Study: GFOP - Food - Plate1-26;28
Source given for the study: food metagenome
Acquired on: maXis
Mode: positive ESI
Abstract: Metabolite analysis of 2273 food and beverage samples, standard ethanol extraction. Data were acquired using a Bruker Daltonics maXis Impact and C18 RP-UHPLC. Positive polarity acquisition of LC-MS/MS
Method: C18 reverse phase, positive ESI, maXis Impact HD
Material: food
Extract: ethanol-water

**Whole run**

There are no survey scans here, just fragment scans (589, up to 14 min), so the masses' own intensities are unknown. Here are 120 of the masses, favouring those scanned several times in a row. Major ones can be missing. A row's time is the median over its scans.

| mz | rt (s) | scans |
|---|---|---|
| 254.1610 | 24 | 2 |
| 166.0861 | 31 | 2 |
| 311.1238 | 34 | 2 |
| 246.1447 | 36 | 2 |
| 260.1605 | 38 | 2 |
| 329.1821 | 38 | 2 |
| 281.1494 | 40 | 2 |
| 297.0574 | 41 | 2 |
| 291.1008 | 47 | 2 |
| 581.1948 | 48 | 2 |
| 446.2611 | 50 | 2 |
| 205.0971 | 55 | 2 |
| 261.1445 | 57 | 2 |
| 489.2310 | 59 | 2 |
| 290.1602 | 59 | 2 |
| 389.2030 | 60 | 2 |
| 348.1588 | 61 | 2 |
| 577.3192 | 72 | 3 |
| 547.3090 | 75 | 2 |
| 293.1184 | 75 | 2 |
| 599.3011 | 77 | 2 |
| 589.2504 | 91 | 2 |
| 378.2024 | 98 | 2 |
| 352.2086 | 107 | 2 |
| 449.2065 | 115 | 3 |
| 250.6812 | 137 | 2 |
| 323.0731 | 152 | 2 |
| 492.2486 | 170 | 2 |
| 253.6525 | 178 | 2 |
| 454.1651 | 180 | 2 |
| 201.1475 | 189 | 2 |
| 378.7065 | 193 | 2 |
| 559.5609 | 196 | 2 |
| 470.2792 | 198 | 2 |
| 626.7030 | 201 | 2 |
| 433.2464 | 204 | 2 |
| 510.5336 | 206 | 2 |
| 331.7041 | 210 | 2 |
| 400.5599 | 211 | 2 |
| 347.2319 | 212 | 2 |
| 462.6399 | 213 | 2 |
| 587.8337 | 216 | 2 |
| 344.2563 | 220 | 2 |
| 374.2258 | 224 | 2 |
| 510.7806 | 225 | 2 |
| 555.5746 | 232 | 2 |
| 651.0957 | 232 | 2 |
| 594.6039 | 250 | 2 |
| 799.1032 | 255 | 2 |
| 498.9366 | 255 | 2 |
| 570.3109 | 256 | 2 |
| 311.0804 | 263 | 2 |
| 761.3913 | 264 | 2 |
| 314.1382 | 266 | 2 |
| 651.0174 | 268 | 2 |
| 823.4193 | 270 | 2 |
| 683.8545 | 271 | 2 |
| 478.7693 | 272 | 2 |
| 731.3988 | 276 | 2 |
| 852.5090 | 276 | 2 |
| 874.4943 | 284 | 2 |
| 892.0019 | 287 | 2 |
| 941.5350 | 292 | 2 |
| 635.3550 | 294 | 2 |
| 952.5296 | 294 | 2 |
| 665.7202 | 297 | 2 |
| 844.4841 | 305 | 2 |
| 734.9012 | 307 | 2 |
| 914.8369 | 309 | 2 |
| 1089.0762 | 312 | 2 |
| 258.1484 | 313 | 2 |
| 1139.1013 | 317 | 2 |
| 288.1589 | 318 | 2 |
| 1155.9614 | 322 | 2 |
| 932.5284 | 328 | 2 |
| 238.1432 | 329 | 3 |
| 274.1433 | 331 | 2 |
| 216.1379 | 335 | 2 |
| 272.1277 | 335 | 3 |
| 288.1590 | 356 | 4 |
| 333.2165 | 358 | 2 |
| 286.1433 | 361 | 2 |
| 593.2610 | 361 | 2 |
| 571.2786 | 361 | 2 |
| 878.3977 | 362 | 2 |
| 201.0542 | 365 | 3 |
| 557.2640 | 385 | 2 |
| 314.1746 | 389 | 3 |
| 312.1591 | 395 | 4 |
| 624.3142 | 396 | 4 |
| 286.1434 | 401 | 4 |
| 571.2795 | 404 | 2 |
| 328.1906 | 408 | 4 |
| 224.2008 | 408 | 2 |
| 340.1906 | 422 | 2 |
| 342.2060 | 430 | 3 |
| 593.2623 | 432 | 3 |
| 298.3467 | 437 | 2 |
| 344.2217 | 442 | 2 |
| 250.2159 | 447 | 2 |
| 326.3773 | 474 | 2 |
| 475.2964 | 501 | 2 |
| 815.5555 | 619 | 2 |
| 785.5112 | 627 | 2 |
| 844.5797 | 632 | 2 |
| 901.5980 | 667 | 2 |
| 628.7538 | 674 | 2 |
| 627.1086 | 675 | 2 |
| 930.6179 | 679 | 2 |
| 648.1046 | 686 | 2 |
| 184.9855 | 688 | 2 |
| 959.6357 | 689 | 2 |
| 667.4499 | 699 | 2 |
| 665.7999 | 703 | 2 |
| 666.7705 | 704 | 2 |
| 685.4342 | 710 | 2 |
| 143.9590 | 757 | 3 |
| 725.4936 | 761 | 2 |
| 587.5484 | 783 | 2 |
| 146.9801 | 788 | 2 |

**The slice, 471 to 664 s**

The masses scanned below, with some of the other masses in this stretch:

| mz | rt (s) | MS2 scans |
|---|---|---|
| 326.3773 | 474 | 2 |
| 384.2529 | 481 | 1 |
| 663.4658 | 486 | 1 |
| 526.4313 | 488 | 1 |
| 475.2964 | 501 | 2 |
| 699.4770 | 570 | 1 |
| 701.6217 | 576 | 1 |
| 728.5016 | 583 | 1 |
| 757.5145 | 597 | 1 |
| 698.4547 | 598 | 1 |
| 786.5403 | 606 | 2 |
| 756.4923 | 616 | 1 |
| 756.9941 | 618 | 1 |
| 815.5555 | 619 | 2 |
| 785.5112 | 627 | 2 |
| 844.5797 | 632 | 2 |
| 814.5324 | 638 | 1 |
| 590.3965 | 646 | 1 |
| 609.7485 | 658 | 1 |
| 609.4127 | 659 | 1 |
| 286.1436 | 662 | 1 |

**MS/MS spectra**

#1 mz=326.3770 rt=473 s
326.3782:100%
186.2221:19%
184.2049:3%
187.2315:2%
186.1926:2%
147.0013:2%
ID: Tentatively Didecyl-dimethylammonium, CCCCCCCCCC[N+](C)(C)CCCCCCCCCC or a related isomer (C22H48N, [M]+). Likely class: Organonitrogen compounds.
Peak formulas, by exact mass: 184.2049 C12H26N+ loss of C10H22; 186.2221 C12H28N+ loss of C10H20; 326.3782 C22H48N+ precursor

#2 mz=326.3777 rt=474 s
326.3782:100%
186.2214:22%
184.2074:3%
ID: Tentatively Didecyl-dimethylammonium, CCCCCCCCCC[N+](C)(C)CCCCCCCCCC or a related isomer (C22H48N, [M]+). Likely class: Organonitrogen compounds. A better scan would help confirm this.
Peak formulas, by exact mass: 186.2214 C12H28N+ loss of C10H20; 326.3782 C22H48N+ precursor

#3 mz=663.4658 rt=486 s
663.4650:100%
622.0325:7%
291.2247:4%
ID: Ion formula C33H68NaO11+; adduct and structure open. This ion alone may not settle the call.

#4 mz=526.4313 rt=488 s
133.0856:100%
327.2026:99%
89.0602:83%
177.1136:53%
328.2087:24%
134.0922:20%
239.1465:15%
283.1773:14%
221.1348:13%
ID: Ion formula C27H60NO8+; adduct and structure open. Likely class: Organooxygen compounds. A better scan would help confirm this.

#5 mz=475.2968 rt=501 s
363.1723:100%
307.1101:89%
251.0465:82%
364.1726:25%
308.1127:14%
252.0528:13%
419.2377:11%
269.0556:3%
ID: Ion C28H44O4P+, likely [M+H]+ of C28H43O4P; structure open. Likely class: Organic phosphoric acids and derivatives.
Peak formulas, by exact mass: 251.0465 C12H12O4P+; 307.1101 C16H20O4P+ loss of C12H24; 363.1723 C20H28O4P+ loss of C8H16

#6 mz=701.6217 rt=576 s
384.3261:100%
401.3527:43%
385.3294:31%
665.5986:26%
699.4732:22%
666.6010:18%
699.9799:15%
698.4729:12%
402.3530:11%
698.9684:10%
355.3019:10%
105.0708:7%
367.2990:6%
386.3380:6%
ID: Tentative composition C44H81N2O4+. Likely class: Fatty Acyls.
Possible structures for C44H80N2O4 [M+H]+ (probability): CCCCCCC(O)CCCCCCCCCCC(=O)NCc1cccc(CNC(=O)CCCCCCCCCCC(O)CCCCCC)c1 28%; CCCCCCC(O)CCCCCCCCCCC(=O)NCc1ccc(CNC(=O)CCCCCCCCCCC(O)CCCCCC)cc1 17%; CCCCCCCC(O)CCCCCCCCCC(=O)NCc1cccc(CNC(=O)CCCCCCCCCC(O)CCCCCCC)c1 3%; not listed 52%
Peak formulas, by exact mass: 367.2990 C26H39O+; 384.3261 C26H42NO+; 401.3527 C26H45N2O+; 665.5986 C44H77N2O2+ loss of 2 H2O

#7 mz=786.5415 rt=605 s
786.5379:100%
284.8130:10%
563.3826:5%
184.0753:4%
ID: Tentative composition C46H77NO7P+. A better scan would help confirm this.

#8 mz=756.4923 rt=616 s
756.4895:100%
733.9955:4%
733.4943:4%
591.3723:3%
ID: Tentative composition C40H70NO12+. A better scan would help confirm this.

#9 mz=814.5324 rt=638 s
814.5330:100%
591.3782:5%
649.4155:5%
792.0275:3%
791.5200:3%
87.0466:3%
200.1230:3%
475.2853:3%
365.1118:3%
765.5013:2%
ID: Tentative composition C45H78NNaO8P+. This ion alone may not settle the call.

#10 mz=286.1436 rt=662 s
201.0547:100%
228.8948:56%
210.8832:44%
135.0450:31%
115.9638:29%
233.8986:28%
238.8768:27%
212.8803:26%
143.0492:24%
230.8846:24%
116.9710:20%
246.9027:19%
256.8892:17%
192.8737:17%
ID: Ion formula C17H20NO3+; adduct and structure open. A better scan would help confirm this. Some main peaks are unassigned, so the spectrum may be mixed.

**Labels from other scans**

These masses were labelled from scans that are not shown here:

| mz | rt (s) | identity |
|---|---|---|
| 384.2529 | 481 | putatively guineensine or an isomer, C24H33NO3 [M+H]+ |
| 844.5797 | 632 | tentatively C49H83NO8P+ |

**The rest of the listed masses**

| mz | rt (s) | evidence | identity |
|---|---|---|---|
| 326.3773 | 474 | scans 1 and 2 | tentatively Didecyl-dimethylammonium or an isomer, C22H48N [M]+, usually a lab contaminant |
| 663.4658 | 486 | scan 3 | probably C33H68NaO11+ |
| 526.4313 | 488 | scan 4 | probably C27H60NO8+ |
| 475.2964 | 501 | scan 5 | probably C28H43O4P [M+H]+ |
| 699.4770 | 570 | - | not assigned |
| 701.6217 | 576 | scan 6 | tentatively C44H81N2O4+ |
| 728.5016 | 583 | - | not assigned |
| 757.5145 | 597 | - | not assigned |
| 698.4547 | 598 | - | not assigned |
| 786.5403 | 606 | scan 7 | tentatively C46H77NO7P+ |
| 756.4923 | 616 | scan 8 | tentatively C40H70NO12+ |
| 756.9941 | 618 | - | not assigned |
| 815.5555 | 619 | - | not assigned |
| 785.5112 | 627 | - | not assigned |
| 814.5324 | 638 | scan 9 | tentatively C45H78NNaO8P+ |
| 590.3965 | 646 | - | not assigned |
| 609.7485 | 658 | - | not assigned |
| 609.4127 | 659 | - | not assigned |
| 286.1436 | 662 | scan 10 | probably C17H20NO3+ (the spectrum may be mixed) |